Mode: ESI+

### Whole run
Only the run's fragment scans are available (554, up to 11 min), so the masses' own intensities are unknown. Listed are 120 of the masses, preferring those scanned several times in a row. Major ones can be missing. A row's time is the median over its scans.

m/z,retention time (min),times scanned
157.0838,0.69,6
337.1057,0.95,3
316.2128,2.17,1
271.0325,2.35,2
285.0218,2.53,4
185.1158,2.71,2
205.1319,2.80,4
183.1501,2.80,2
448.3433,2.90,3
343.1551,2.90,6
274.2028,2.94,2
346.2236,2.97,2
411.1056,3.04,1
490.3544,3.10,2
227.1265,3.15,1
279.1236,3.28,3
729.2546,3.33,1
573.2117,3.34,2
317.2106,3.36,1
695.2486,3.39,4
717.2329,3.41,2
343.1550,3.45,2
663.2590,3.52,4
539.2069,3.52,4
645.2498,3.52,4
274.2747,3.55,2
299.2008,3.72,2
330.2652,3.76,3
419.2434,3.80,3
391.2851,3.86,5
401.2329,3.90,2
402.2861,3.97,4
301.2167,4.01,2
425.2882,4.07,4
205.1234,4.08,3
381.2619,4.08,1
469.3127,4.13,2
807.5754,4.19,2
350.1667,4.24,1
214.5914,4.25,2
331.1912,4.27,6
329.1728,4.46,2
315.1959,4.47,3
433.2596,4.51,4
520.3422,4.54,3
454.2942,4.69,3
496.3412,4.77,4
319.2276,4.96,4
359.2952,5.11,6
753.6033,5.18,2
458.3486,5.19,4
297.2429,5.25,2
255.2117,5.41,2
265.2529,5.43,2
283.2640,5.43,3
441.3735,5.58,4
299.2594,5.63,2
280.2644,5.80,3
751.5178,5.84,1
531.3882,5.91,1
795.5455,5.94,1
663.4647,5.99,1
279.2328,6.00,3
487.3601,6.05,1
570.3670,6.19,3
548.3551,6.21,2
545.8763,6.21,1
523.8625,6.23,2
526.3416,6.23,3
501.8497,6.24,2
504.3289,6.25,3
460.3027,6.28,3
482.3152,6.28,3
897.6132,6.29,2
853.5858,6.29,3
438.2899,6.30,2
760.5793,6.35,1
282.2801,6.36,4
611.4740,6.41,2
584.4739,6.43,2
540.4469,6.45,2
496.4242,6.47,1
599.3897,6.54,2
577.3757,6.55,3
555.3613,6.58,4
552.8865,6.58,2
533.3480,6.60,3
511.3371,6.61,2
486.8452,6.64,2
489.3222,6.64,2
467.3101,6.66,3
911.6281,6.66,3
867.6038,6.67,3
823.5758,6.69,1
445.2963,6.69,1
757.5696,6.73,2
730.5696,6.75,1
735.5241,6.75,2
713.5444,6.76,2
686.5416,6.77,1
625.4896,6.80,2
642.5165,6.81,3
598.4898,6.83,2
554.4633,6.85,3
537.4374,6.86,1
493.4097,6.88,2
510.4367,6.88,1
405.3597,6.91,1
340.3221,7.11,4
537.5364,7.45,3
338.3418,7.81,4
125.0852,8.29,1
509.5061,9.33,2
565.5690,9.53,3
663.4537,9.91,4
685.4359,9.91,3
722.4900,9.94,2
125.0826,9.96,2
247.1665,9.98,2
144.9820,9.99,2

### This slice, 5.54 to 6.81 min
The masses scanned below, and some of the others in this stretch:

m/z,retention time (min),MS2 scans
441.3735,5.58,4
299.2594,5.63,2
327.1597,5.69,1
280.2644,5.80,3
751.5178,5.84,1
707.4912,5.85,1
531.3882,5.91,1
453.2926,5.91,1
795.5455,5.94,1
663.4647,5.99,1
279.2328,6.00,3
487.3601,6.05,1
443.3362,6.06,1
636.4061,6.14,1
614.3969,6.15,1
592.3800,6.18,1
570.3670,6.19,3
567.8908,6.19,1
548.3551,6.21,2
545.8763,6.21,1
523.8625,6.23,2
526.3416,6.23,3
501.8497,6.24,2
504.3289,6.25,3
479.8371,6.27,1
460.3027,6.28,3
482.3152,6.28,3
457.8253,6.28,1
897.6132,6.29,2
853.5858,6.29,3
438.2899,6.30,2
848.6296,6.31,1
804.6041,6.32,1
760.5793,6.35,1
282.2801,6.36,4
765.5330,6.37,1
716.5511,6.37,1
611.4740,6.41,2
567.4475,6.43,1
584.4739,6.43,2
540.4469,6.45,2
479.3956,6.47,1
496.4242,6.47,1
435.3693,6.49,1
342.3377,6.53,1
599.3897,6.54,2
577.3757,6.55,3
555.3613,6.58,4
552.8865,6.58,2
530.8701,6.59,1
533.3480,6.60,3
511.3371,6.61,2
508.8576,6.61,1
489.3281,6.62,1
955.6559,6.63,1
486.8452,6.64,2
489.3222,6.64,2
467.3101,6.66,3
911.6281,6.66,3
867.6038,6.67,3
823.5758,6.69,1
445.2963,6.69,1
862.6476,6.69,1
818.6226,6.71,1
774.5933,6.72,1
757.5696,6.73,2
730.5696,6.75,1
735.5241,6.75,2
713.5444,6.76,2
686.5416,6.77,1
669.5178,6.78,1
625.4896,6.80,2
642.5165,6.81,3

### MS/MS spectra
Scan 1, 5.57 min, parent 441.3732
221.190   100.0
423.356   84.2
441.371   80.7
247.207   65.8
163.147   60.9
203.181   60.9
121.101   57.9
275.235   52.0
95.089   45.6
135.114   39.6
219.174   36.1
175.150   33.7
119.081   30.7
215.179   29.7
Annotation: The ion is C30H49O2+.

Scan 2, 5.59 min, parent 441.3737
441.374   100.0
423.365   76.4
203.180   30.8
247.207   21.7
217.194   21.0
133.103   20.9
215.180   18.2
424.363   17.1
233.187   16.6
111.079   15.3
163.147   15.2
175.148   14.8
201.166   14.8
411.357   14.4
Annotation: The ion is C30H49O2+.
Assigned peaks: 441.374 = C30H49O2+ (precursor); 423.365 = C30H47O+ (loss of H2O); 247.207 = C17H27O+ (loss of C13H22O); 217.194 = C16H25+; 215.180 = C16H23+; 203.180 = C15H23+; 175.148 = C13H19+

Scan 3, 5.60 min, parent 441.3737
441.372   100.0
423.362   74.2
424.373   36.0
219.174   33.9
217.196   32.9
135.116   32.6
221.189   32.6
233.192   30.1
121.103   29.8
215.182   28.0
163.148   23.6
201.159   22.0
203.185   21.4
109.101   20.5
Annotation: The ion is C30H49O2+.
Ranked candidates: allobetulone, CC1(C)CCC23CCC4(C)C(CCC5C6(C)CCC(=O)C(C)(C)C6CCC54C)C2C1OC3 as [M+H]+, p=0.09; Soyaspongenol C, CC1(C)C=CC2(C)CCC3(C)C(=CCC4C5(C)CCC(O)C(C)(CO)C5CCC43C)C2C1 as [M+H]+, p=0.05; soyasapogenol B, CC1(C)CC(O)C2(C)CCC3(C)C(=CCC4C5(C)CCC(O)C(C)(CO)C5CCC43C)C2C1 as [M+H-H2O]+, p=0.04; Mupinensisone, CC1(CO)CCC2(C)CCC3(C)C(=CCC4C5(C)CCC(=O)C(C)(C)C5CCC43C)C2C1 as [M+H]+, p=0.03; not listed, p=0.79
Assigned peaks: 441.372 = C30H49O2+ (precursor); 424.373 = C30H48O+•; 423.362 = C30H47O+ (loss of H2O); 221.189 = C15H25O+; 219.174 = C15H23O+; 217.196 = C16H25+; 163.148 = C12H19+; 135.116 = C10H15+; 109.101 = C8H13+

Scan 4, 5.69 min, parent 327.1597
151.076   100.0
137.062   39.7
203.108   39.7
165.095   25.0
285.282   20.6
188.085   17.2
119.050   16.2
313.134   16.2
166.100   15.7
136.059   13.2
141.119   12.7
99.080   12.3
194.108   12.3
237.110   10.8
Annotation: The ion is C20H23O4+.
Ranked candidates for C20H22O4 [M+H]+: CC=Cc1cc(OC)c2c(c1)C(C)C(c1ccc(O)c(OC)c1)O2, p=0.13; not listed, p=0.87
Assigned peaks: 203.108 = C13H15O2+ (loss of C7H8O2); 194.108 = C15H14+•; 151.076 = C9H11O2+ (loss of C11H12O2); 119.050 = C8H7O+; 99.080 = C6H11O+

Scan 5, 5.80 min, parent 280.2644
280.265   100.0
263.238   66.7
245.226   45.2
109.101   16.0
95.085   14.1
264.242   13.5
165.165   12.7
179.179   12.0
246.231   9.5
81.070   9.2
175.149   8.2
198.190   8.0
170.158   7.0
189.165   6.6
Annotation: The ion is C18H34NO+.
Assigned peaks: 280.265 = C18H34NO+ (precursor); 263.238 = C18H31O+ (loss of NH3); 245.226 = C18H29+ (loss of H2O + NH3); 179.179 = C13H23+ (loss of C5H11NO); 109.101 = C8H13+ (loss of C10H21NO); 95.085 = C7H11+ (loss of C11H23NO); 81.070 = C6H9+ (loss of C12H25NO)

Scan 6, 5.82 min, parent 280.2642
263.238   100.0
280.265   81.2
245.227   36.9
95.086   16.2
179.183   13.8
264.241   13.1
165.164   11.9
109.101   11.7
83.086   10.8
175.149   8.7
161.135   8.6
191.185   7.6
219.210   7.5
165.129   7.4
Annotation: The ion is C18H34NO+.
Assigned peaks: 280.265 = C18H34NO+ (precursor); 263.238 = C18H31O+ (loss of NH3); 245.227 = C18H29+ (loss of H2O + NH3); 219.210 = C16H27+ (loss of C2H7NO); 165.164 = C12H21+ (loss of C6H13NO); 109.101 = C8H13+ (loss of C10H21NO); 95.086 = C7H11+ (loss of C11H23NO); 83.086 = C6H11+ (loss of C12H23NO)

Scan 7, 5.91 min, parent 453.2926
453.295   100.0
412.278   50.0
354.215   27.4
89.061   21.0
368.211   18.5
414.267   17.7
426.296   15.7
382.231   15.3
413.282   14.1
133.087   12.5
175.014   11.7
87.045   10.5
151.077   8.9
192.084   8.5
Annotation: Fragments with one fitting formula: 133.087 C6H13O3+, 89.061 C4H9O2+, 87.045 C4H7O2+. Often a marker: 133.087 (polyethylene glycol unit), 89.061 (polyethylene glycol unit); isomers are possible. Formula: undetermined. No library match.

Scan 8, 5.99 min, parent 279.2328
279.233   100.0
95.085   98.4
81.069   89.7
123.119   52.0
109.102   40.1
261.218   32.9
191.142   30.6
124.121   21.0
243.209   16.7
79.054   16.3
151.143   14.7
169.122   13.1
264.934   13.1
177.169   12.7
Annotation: The ion is C18H31O2+.
Assigned peaks: 279.233 = C18H31O2+ (precursor); 191.142 = C13H19O+ (loss of C5H12O); 169.122 = C10H17O2+ (loss of C8H14); 109.102 = C8H13+ (loss of C10H18O2); 95.085 = C7H11+ (loss of C11H20O2); 81.069 = C6H9+ (loss of C12H22O2); 79.054 = C6H7+

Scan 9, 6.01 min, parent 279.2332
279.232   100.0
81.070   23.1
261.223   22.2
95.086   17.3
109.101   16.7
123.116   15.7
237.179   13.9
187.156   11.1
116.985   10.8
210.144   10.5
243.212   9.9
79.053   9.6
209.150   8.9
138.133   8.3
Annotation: The ion is C18H31O2+.

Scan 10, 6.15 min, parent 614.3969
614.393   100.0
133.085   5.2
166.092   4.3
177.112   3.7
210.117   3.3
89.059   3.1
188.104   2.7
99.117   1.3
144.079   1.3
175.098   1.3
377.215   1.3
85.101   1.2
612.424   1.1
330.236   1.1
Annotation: Fragments with one fitting formula: 99.117 C7H15+, 89.059 C4H9O2+, 85.101 C6H13+. Often a marker: 89.059 (polyethylene glycol unit); isomers are possible. Formula: undetermined. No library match.

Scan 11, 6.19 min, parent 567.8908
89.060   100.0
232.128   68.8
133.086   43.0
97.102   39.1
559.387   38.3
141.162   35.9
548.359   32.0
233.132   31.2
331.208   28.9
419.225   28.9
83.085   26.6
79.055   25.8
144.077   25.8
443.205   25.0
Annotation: Fragments with one fitting formula: 97.102 C7H13+, 89.060 C4H9O2+, 83.085 C6H11+, 79.055 C6H7+. Often a marker: 89.060 (polyethylene glycol unit); isomers are possible. Formula: undetermined. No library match.

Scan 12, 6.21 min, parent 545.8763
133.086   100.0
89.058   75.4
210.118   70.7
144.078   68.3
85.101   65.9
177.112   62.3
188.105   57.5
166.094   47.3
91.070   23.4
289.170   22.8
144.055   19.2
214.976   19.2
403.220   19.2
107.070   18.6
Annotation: Fragments with one fitting formula: 144.055 C8H6N3+, 107.070 C4H11O3+, 85.101 C6H13+. Formula: undetermined. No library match.

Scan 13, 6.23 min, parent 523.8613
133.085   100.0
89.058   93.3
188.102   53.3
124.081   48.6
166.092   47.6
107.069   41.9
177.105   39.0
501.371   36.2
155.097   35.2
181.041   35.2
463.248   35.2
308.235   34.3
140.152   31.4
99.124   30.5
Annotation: Formula: undetermined. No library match.

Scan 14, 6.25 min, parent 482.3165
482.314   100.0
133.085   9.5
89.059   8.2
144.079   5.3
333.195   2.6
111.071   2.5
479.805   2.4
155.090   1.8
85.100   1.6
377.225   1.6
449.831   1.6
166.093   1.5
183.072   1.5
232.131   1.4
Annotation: Fragments with one fitting formula: 89.059 C4H9O2+, 85.100 C6H13+. Often a marker: 89.059 (polyethylene glycol unit); isomers are possible. Formula: undetermined. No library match.

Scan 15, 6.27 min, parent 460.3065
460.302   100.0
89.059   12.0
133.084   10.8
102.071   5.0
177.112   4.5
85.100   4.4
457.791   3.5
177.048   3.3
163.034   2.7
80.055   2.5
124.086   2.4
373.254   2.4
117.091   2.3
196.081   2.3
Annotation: Fragments with one fitting formula: 124.086 C6H10N3+, 89.059 C4H9O2+, 85.100 C6H13+. Often a marker: 89.059 (polyethylene glycol unit); isomers are possible. Formula: undetermined. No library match.

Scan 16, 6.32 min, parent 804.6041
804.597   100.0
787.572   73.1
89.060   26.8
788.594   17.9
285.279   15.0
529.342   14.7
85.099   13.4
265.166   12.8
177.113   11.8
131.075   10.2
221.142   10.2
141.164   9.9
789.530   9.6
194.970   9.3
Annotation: Fragments with one fitting formula: 141.164 C10H21+, 89.060 C4H9O2+. Often a marker: 89.060 (polyethylene glycol unit); isomers are possible. Formula: undetermined. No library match.

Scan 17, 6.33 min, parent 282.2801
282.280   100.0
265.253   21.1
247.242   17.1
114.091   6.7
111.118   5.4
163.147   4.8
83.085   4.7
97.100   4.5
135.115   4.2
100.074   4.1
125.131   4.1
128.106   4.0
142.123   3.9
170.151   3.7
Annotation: C18H36NO+; most likely C18H35NO as [M+H]+. No structure assigned. Class: Fatty Acyls.
Assigned peaks: 282.280 = C18H36NO+ (precursor); 265.253 = C18H33O+ (loss of NH3); 247.242 = C18H31+ (loss of H2O + NH3); 142.123 = C8H16NO+ (loss of C10H20); 128.106 = C7H14NO+ (loss of C11H22); 125.131 = C9H17+ (loss of C9H19NO); 114.091 = C6H12NO+ (loss of C12H24); 97.100 = C7H13+ (loss of C11H23NO); 83.085 = C6H11+ (loss of C12H25NO)

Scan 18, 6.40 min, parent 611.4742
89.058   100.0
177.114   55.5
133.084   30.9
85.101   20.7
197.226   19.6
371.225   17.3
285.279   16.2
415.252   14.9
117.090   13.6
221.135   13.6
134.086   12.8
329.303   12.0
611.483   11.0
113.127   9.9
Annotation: Tentative composition C32H67O10+. A better scan would help confirm this. Much of the strong signal is not assigned to this ion.

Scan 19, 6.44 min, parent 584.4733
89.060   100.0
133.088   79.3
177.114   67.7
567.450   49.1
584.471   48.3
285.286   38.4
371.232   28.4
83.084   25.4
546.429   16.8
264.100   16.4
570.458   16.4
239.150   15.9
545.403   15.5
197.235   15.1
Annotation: Tentative composition C30H66NO9+.
Assigned peaks: 584.471 = C30H66NO9+ (precursor); 567.450 = C30H63O9+ (loss of NH3); 239.150 = C10H23O6+; 177.114 = C11H15NO+•; 89.060 = C4H9O2+

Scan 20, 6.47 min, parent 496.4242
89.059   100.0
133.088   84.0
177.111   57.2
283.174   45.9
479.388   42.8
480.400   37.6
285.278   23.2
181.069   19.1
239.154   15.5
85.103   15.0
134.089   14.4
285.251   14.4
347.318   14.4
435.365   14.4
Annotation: Tentative composition C26H58NO7+. A better scan would help confirm this.

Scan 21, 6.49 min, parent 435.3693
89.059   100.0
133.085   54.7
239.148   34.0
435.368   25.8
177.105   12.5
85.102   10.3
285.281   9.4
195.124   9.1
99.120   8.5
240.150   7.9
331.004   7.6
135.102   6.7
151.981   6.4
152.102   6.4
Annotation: C24H51O6+; most likely C24H50O6 as [M+H]+. No structure assigned. A better scan would help confirm this.
Ranked candidates for C24H50O6 [M+H]+: CCCCCCCCCCCCCCOCCOCCOCCOCCOCCO, p=0.33; CCCCCCCCOCCOCCOCCOCCOCCOCCCCCC, p=0.09; CCCCCCCCCCOCCOCCOCCOCCOCCOCCCC, p=0.03; not listed, p=0.55
Assigned peaks: 435.368 = C24H51O6+ (precursor); 239.148 = C10H23O6+ (loss of C14H28); 195.124 = C8H19O5+; 135.102 = C6H15O3+

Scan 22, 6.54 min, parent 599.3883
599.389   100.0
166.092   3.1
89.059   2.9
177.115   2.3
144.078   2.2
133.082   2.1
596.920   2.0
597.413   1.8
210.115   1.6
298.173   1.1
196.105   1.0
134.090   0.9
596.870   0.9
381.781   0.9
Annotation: Fragments with one fitting formula: 89.059 C4H9O2+. Often a marker: 89.059 (polyethylene glycol unit); isomers are possible. Formula: undetermined. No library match.

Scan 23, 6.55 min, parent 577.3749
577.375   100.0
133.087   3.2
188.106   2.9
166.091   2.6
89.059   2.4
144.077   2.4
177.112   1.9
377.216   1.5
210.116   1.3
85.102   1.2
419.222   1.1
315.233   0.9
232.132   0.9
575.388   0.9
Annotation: Fragments with one fitting formula: 89.059 C4H9O2+, 85.102 C6H13+. Often a marker: 89.059 (polyethylene glycol unit); isomers are possible. Formula: undetermined. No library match.

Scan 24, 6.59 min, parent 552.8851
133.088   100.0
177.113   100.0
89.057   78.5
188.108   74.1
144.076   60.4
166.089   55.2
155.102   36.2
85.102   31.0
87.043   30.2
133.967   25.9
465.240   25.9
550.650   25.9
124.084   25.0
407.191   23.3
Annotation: Fragments with one fitting formula: 144.076 C5H10N3O2+, 87.043 C4H7O2+, 85.102 C6H13+. Formula: undetermined. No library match.

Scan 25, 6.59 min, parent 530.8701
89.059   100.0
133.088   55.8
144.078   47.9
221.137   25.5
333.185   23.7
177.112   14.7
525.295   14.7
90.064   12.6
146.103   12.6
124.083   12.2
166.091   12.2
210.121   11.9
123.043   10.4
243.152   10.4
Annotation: Fragments with one fitting formula: 89.059 C4H9O2+. Often a marker: 89.059 (polyethylene glycol unit); isomers are possible. Formula: undetermined. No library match.

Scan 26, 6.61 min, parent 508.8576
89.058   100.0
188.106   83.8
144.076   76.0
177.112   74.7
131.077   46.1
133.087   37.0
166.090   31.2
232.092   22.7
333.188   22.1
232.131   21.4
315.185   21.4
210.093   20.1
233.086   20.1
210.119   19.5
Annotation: Fragments with one fitting formula: 133.087 C6H13O3+. Often a marker: 133.087 (polyethylene glycol unit); isomers are possible. Formula: undetermined. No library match.

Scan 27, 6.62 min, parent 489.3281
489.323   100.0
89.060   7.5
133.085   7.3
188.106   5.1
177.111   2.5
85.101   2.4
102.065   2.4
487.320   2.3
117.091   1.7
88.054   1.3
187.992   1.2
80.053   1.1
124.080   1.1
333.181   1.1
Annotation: Fragments with one fitting formula: 117.091 C6H13O2+, 89.060 C4H9O2+, 85.101 C6H13+. Often a marker: 89.060 (polyethylene glycol unit); isomers are possible. Formula: undetermined. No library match.

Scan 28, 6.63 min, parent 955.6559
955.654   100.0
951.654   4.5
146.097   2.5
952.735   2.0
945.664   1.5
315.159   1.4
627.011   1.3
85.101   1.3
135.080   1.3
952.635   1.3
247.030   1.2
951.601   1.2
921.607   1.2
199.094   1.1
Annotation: Fragments with one fitting formula: 146.097 C10H12N+, 85.101 C6H13+. Formula: undetermined. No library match.

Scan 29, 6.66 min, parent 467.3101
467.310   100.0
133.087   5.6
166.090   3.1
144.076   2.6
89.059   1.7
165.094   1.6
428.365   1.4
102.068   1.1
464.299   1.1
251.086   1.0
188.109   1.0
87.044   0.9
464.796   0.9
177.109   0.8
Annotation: Fragments with one fitting formula: 144.076 C5H10N3O2+, 133.087 C6H13O3+, 89.059 C4H9O2+, 87.044 C4H7O2+. Often a marker: 133.087 (polyethylene glycol unit), 89.059 (polyethylene glycol unit); isomers are possible. Formula: undetermined. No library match.

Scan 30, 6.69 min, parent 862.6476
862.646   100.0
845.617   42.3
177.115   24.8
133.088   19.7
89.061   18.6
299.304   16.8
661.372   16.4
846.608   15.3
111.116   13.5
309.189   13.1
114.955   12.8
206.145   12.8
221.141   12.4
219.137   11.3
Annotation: Tentative composition C43H92NO15+.

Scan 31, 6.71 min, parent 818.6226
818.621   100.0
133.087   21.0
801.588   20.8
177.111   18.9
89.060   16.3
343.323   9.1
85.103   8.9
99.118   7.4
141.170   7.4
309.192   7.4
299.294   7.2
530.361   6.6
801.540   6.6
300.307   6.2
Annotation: Tentative composition C41H88NO14+.

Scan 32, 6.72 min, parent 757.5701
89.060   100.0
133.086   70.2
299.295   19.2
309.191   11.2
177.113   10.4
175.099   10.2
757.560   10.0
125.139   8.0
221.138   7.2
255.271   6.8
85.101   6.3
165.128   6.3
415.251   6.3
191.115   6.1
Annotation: Tentative composition C39H81O13+.
Ranked candidates for C39H80O13 [M+H]+: CCCCCCCCCCCCCCCOCCOCCOCCOCCOCCOCCOCCOCCOCCOCCOCCOCCO, p=0.22; not listed, p=0.78
Assigned peaks: 757.560 = C39H81O13+ (precursor); 415.251 = C18H39O10+; 309.191 = C14H29O7+; 299.295 = C19H39O2+; 221.138 = C10H21O5+; 165.128 = C11H17O+; 133.086 = C6H13O3+; 89.060 = C4H9O2+; 85.101 = C6H13+

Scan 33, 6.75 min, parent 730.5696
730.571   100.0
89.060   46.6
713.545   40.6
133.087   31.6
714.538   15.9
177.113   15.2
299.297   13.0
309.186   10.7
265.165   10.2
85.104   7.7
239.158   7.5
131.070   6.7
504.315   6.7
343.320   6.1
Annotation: Tentative composition C37H80NO12+. Class: Organooxygen compounds.
Assigned peaks: 730.571 = C37H80NO12+ (precursor); 714.538 = C36H76NO12+ (loss of CH4); 713.545 = C37H77O12+ (loss of NH3); 343.320 = C21H43O3+; 309.186 = C21H25O2+; 265.165 = C12H25O6+; 177.113 = C8H17O4+; 131.070 = C6H11O3+; 89.060 = C4H9O2+

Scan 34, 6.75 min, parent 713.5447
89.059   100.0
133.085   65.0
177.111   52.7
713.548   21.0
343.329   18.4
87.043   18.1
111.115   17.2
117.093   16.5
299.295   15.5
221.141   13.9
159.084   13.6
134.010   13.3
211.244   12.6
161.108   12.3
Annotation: Tentative composition C37H77O12+. A better scan would help confirm this.
Ranked candidates for C37H76O12 [M+H]+: CCCCCCCCCCCCCCCOCCOCCOCCOCCOCCOCCOCCOCCOCCOCCOCCO, p=0.17; not listed, p=0.83
Assigned peaks: 713.548 = C37H77O12+ (precursor); 299.295 = C19H39O2+; 177.111 = C8H17O4+; 133.085 = C6H13O3+; 89.059 = C4H9O2+

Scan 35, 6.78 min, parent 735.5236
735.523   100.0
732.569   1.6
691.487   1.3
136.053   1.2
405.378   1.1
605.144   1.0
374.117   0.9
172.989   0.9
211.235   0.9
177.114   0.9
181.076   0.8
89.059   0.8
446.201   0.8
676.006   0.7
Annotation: Tentative composition C37H76NaO12+. Another ion of the same compound would help confirm this.

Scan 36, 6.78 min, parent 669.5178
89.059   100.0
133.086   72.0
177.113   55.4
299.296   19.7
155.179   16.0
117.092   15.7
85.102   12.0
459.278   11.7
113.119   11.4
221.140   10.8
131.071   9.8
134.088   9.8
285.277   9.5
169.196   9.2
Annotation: Tentative composition C35H73O11+. Another ion of the same compound would help confirm this.
Assigned peaks: 459.278 = C20H43O11+; 299.296 = C19H39O2+; 177.113 = C8H17O4+; 169.196 = C12H25+; 155.179 = C11H23+; 133.086 = C6H13O3+; 131.071 = C6H11O3+; 117.092 = C6H13O2+; 89.059 = C4H9O2+; 85.102 = C6H13+

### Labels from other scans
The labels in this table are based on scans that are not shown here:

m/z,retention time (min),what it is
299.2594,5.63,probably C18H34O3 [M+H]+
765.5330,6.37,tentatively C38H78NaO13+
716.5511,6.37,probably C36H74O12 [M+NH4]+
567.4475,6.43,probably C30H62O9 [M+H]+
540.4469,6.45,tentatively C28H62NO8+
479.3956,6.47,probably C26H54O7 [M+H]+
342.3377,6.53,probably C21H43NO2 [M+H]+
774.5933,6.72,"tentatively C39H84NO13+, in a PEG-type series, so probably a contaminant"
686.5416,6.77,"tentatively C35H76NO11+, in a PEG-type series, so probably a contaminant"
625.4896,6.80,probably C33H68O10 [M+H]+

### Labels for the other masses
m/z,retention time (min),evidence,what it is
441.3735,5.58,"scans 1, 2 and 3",probably C30H49O2+
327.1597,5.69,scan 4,C20H23O4+
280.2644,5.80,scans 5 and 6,C18H34NO+
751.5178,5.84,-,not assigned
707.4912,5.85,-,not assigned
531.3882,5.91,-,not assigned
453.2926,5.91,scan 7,not assigned
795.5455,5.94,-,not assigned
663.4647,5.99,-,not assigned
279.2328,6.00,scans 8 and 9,C18H31O2+
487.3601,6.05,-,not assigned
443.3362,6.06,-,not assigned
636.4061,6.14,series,"likely a PEG-type polymer or detergent, in a series 44.026 Da apart in neutral mass"
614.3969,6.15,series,"likely a PEG-type polymer or detergent, in a series 44.026 Da apart in neutral mass"
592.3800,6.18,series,"likely a PEG-type polymer or detergent, in a series 44.026 Da apart in neutral mass"
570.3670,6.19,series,"likely a PEG-type polymer or detergent, in a series 44.026 Da apart in neutral mass"
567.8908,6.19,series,"likely a PEG-type polymer or detergent, in a series 44.026 Da apart in neutral mass"
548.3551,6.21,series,"likely a PEG-type polymer or detergent, in a series 44.026 Da apart in neutral mass"
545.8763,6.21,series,"likely a PEG-type polymer or detergent, in a series 44.026 Da apart in neutral mass"
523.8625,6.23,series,"likely a PEG-type polymer or detergent, in a series 44.026 Da apart in neutral mass"
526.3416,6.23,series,"likely a PEG-type polymer or detergent, in a series 44.026 Da apart in neutral mass"
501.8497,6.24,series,"likely a PEG-type polymer or detergent, in a series 44.026 Da apart in neutral mass"
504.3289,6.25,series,"likely a PEG-type polymer or detergent, in a series 44.026 Da apart in neutral mass"
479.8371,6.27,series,"likely a PEG-type polymer or detergent, in a series 44.026 Da apart in neutral mass"
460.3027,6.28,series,"likely a PEG-type polymer or detergent, in a series 44.026 Da apart in neutral mass"
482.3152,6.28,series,"likely a PEG-type polymer or detergent, in a series 44.026 Da apart in neutral mass"
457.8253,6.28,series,"likely a PEG-type polymer or detergent, in a series 44.026 Da apart in neutral mass"
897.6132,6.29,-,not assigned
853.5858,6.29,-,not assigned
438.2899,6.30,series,"likely a PEG-type polymer or detergent, in a series 44.026 Da apart in neutral mass"
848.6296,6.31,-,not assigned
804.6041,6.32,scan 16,not assigned
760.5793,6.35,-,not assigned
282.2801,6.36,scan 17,probably C18H35NO [M+H]+
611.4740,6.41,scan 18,tentatively C32H67O10+ (the spectrum may be mixed)
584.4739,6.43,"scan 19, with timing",probably [M+NH4]+ of the molecule that gives 567.4475 (C30H62O9)
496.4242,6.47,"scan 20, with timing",probably [M+NH4]+ of the molecule that gives 479.3956 (C26H54O7)
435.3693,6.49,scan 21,probably C24H50O6 [M+H]+
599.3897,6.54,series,"likely a PEG-type polymer or detergent, in a series 44.026 Da apart in neutral mass"
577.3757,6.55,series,"likely a PEG-type polymer or detergent, in a series 44.026 Da apart in neutral mass"
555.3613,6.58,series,"likely a PEG-type polymer or detergent, in a series 44.026 Da apart in neutral mass"
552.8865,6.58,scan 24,not assigned
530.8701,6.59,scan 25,not assigned
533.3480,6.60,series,"likely a PEG-type polymer or detergent, in a series 44.026 Da apart in neutral mass"
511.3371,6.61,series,"likely a PEG-type polymer or detergent, in a series 44.026 Da apart in neutral mass"
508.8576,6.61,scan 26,not assigned
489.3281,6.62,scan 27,not assigned
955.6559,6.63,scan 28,not assigned
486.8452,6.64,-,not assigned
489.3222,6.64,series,"likely a PEG-type polymer or detergent, in a series 44.026 Da apart in neutral mass"
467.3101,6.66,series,"likely a PEG-type polymer or detergent, in a series 44.026 Da apart in neutral mass"
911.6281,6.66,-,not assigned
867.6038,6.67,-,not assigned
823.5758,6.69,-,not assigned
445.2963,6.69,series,"likely a PEG-type polymer or detergent, in a series 44.026 Da apart in neutral mass"
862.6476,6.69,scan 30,"tentatively C43H92NO15+, in a PEG-type series, so probably a contaminant"
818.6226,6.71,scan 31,"tentatively C41H88NO14+, in a PEG-type series, so probably a contaminant"
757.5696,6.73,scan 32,tentatively C39H81O13+
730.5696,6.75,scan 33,"tentatively C37H80NO12+, in a PEG-type series, so probably a contaminant"
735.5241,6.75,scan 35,tentatively C37H76NaO12+
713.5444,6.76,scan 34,tentatively C37H77O12+
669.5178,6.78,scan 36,tentatively C35H73O11+
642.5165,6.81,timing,probably [M+NH4]+ of the molecule that gives 625.4896 (C33H68O10)

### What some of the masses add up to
- At 6.43 min, 2 masses probably come from one molecule, C30H62O9: 567.4475 [M+H]+ and 584.4739 [M+NH4]+.
- At 6.47 min, 2 masses probably come from one molecule, C26H54O7: 479.3956 [M+H]+ and 496.4242 [M+NH4]+.
- At 6.80 min, 2 masses probably come from one molecule, C33H68O10: 625.4896 [M+H]+ and 642.5165 [M+NH4]+.